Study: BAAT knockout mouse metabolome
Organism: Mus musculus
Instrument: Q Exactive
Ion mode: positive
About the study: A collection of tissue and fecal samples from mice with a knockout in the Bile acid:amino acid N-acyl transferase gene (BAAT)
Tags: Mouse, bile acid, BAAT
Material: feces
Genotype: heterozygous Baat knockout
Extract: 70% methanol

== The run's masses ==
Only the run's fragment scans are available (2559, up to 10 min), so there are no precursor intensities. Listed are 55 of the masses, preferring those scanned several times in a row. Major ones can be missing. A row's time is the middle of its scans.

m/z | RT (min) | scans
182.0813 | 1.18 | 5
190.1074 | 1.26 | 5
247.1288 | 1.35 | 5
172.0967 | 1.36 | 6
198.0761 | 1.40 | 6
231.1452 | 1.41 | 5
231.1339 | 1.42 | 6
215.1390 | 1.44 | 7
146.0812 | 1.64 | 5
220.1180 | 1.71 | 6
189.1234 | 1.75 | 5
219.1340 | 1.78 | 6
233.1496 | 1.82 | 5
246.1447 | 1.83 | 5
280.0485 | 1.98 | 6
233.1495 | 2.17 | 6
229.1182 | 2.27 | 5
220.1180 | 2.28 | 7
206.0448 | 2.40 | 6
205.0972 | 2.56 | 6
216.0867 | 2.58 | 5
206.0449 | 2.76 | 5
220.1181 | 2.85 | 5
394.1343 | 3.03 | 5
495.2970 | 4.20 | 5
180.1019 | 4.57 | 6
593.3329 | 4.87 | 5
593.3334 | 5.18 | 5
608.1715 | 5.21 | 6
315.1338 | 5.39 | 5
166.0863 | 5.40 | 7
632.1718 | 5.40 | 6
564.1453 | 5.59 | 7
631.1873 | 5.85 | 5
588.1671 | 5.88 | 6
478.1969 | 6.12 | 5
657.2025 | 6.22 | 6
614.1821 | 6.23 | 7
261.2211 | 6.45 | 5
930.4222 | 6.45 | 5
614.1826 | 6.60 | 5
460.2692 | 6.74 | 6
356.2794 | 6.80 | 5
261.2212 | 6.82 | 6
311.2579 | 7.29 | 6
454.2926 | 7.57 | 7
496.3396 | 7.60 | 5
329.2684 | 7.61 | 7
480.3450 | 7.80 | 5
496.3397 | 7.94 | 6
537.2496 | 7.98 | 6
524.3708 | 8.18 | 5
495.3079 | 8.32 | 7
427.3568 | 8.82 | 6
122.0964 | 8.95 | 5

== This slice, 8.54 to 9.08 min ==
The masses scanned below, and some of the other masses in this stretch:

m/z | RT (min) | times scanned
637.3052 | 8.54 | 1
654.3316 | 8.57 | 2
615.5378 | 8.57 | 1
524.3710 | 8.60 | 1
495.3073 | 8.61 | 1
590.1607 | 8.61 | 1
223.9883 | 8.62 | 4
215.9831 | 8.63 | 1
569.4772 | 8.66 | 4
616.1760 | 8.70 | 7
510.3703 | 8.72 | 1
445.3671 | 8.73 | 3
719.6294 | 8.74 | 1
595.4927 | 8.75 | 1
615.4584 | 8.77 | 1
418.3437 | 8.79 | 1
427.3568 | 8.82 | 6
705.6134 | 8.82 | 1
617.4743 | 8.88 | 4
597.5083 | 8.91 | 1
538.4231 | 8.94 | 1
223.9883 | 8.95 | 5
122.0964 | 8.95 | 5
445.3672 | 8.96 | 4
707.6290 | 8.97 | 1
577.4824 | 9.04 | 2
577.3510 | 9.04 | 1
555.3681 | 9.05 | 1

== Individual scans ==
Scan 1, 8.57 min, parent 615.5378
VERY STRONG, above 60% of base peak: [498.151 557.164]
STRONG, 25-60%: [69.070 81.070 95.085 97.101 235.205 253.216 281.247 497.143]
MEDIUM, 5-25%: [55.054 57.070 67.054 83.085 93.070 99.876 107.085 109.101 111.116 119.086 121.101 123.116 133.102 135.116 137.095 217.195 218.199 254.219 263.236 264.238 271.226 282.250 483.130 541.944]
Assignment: Best ion formula, uncertain: C36H72NO6+. The selected precursor is its M+1 isotope peak. Confidence 0.76.

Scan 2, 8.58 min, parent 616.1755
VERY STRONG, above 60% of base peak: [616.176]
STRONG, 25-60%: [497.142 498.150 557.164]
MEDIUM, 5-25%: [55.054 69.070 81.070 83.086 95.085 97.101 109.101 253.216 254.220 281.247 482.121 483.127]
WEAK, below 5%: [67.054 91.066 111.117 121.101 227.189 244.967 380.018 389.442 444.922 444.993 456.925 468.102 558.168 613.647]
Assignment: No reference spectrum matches. No formula scored well. Low-mass fragments fit 121.101 C9H13+, 111.117 C8H15+, 109.101 C8H13+, 97.101 C7H13+, 95.085 C7H11+, 83.086 C6H11+, 81.070 C6H9+, 69.070 C5H9+, 67.054 C5H7+, 55.054 C4H7+.

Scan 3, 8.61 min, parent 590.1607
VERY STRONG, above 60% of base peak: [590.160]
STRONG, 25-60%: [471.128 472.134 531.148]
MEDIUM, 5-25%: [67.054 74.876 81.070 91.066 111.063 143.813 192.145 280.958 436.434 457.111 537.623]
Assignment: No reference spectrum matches. No formula scored well. Low-mass fragments fit 81.070 C6H9+, 67.054 C5H7+.

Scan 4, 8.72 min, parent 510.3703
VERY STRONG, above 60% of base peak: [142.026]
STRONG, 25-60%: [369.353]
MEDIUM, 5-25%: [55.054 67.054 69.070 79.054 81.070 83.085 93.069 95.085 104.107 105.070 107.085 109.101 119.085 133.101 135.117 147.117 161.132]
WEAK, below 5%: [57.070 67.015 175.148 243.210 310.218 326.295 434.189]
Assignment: C29H52NO4P, [M+H]+: CC(C)CCCC(C)C1CCC2C3CC=C4CC(OP(=O)(O)OCCN)CCC4(C)C3CCC12C or an isomer (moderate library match).
Annotated peaks:
67.054 C5H7+
69.070 C5H9+
79.054 C6H7+
81.070 C6H9+
83.085 C6H11+
93.069 C7H9+
95.085 C7H11+
105.070 C8H9+
107.085 C8H11+
109.101 C8H13+
119.085 C9H11+
133.101 C10H13+
135.117 C10H15+
142.026 C2H9NO4P+
147.117 C11H15+
161.132 C12H17+
175.148 C13H19+
243.210 C18H27+
369.353 C27H45+ (loss of C2H8NO4P)

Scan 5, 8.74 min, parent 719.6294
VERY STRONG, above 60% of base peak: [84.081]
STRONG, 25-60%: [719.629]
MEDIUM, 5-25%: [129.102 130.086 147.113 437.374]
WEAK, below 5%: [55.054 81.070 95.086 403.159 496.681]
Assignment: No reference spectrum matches. Ranked ion formulas (unconfirmed): C44H83N2O5+, score 0.79. Assuming C44H83N2O5+: assigned product ions: 437.374 C26H49N2O3+, 147.113 C6H15N2O2+, 130.086 C6H12NO2+, 129.102 C6H13N2O+, 95.086 C7H11+, 84.081 C5H10N+, 81.070 C6H9+, 55.054 C4H7+.

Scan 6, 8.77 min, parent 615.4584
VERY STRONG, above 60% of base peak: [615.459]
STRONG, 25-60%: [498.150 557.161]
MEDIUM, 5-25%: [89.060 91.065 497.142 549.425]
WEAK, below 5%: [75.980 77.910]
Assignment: Best ion formula, uncertain: C36H64NaO6+. This ion alone may not settle the call.

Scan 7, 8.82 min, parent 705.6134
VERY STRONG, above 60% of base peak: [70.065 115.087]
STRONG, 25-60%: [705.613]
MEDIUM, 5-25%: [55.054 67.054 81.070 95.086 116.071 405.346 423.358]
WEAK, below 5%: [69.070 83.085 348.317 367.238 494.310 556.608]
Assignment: C43H81N2O5+; most likely C43H80N2O5 as [M+H]+. No structure assigned. Confidence 0.92.
Ranked candidates for C43H80N2O5 [M+H]+:
CCCCCCCCC=CCCCCCCCC(=O)OC(CCCCCCCC=CCCCCCCCC)CC(=O)NC(CCCN)C(=O)O (in silico), p=0.16
not listed, p=0.84
Annotated peaks:
55.054 C4H7+
67.054 C5H7+
69.070 C5H9+
70.065 C4H8N+
81.070 C6H9+
83.085 C6H11+
95.086 C7H11+
115.087 C5H11N2O+
116.071 C5H10NO2+
405.346 C25H45N2O2+
423.358 C25H47N2O3+
705.613 C43H81N2O5+ precursor

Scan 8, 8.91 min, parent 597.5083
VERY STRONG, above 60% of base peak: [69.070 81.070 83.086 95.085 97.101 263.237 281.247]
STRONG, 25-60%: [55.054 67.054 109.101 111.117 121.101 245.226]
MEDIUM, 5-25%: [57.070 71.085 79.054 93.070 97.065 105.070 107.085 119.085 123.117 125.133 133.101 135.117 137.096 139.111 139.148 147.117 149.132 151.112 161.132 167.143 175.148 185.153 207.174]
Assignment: The ion is C36H69O6+. Confidence 0.92.
Annotated peaks:
55.054 C4H7+
57.070 C4H9+
67.054 C5H7+
69.070 C5H9+
71.085 C5H11+
79.054 C6H7+
81.070 C6H9+
83.086 C6H11+
93.070 C7H9+
95.085 C7H11+
97.065 C6H9O+
97.101 C7H13+
105.070 C8H9+
107.085 C8H11+
109.101 C8H13+
111.117 C8H15+
119.085 C9H11+
121.101 C9H13+
123.117 C9H15+
125.133 C9H17+
133.101 C10H13+
135.117 C10H15+
137.096 C9H13O+
139.111 C9H15O+
139.148 C10H19+
147.117 C11H15+
149.132 C11H17+
151.112 C10H15O+
161.132 C12H17+
167.143 C11H19O+
175.148 C13H19+
185.153 C11H21O2+
207.174 C14H23O+
245.226 C18H29+
263.237 C18H31O+
281.247 C18H33O2+

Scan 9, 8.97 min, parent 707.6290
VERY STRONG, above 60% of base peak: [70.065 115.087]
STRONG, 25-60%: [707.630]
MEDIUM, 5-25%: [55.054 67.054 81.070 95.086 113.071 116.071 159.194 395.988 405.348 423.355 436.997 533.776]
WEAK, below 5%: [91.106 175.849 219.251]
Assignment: [M+H]+ of C43H82N2O5; a weak lead is CCCCCCCCCCC=CCCCCCC(CCCCCCCC(=O)NC(CCCN)C(=O)O)OC(=O)CCCCCCCCCCC or something close to it. Confidence 0.52.
Ranked candidates for C43H82N2O5 [M+H]+:
CCCCCCCCCCC=CCCCCCC(CCCCCCCC(=O)NC(CCCN)C(=O)O)OC(=O)CCCCCCCCCCC, p=0.18
CCCCCCCCC=CCCCC(CCCCCCCC(=O)NC(CCCN)C(=O)O)OC(=O)CCCCCCCCCCCCCCC, p=0.16
CCCCCCCCCCC=CCCCC(CCCCCCCC(=O)NC(CCCN)C(=O)O)OC(=O)CCCCCCCCCCCCC, p=0.06
CCCCCCCCC=CCCCCCCCCCCCC(=O)OC(CCCCCCCC)CCCCCCC(=O)NC(CCCN)C(=O)O, p=0.05
CCCCCCCCC=CCCCCCCCCCC(=O)OC(CCCCCCCCC)CCCCCCCC(=O)NC(CCCN)C(=O)O, p=0.04
not listed, p=0.51
Annotated peaks:
55.054 C4H7+
67.054 C5H7+
70.065 C4H8N+
81.070 C6H9+
95.086 C7H11+
113.071 C5H9N2O+
115.087 C5H11N2O+
116.071 C5H10NO2+
405.348 C25H45N2O2+
707.630 C43H83N2O5+ precursor

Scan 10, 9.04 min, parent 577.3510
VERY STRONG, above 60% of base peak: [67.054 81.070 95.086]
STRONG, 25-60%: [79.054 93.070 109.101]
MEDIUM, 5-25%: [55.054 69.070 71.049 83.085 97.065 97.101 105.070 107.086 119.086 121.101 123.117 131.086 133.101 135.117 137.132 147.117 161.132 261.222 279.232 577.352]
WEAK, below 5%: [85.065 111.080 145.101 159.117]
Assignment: The ion is C34H50NaO6+. This ion alone may not settle the call. Confidence 0.91.
Annotated peaks:
55.054 C4H7+
67.054 C5H7+
69.070 C5H9+
71.049 C4H7O+
79.054 C6H7+
81.070 C6H9+
83.085 C6H11+
85.065 C5H9O+
93.070 C7H9+
95.086 C7H11+
97.065 C6H9O+
97.101 C7H13+
105.070 C8H9+
107.086 C8H11+
109.101 C8H13+
111.080 C7H11O+
119.086 C9H11+
121.101 C9H13+
123.117 C9H15+
131.086 C10H11+
133.101 C10H13+
135.117 C10H15+
137.132 C10H17+
145.101 C11H13+
147.117 C11H15+
159.117 C12H15+
161.132 C12H17+
261.222 C18H29O+
279.232 C18H31O2+
577.352 C34H50NaO6+ precursor

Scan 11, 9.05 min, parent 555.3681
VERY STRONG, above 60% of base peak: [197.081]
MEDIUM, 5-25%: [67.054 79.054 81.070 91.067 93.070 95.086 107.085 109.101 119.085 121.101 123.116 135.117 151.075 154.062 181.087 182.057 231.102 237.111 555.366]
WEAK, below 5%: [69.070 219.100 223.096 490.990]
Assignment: The ion is C34H51O6+. Confidence 0.93.
Annotated peaks:
67.054 C5H7+
69.070 C5H9+
79.054 C6H7+
81.070 C6H9+
93.070 C7H9+
95.086 C7H11+
107.085 C8H11+
109.101 C8H13+
119.085 C9H11+
121.101 C9H13+
123.116 C9H15+
135.117 C10H15+
151.075 C9H11O2+
181.087 C10H13O3+
197.081 C10H13O4+
223.096 C12H15O4+
231.102 C14H15O3+
237.111 C13H17O4+
555.366 C34H51O6+ precursor

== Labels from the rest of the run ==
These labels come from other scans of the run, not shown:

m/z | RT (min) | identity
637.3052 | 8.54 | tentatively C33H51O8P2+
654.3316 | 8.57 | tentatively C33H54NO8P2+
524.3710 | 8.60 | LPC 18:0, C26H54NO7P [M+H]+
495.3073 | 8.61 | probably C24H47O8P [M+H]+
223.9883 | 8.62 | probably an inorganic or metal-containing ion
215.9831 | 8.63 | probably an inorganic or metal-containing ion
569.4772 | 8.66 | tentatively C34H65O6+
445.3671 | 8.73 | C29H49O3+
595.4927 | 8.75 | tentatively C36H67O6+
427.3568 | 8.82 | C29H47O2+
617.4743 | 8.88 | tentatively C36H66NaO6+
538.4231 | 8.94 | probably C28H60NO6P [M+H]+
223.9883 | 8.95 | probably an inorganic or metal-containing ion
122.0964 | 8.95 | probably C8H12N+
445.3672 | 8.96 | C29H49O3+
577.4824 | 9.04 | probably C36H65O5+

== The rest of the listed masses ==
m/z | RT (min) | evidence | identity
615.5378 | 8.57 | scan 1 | perhaps an isotope peak of C36H72NO6+
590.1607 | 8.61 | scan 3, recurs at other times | unlabelled (perhaps background, or a peak's tail)
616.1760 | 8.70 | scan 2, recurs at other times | unlabelled (perhaps background, or a peak's tail)
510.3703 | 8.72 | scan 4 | tentatively CC(C)CCCC(C)C1CCC2C3CC=C4CC(OP(=O)(O)OCCN)CCC4(C)C3CCC12C or an isomer, C29H52NO4P [M+H]+
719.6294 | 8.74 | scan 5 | unlabelled
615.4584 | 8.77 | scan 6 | tentatively C36H64NaO6+
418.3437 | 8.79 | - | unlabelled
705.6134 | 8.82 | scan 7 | probably C43H80N2O5 [M+H]+
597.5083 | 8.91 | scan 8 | C36H69O6+
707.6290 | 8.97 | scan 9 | tentatively CCCCCCCCCCC=CCCCCCC(CCCCCCCC(=O)NC(CCCN)C(=O)O)OC(=O)CCCCCCCCCCC or an isomer, C43H82N2O5 [M+H]+
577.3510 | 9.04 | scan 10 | probably C34H50NaO6+
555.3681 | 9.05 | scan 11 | C34H51O6+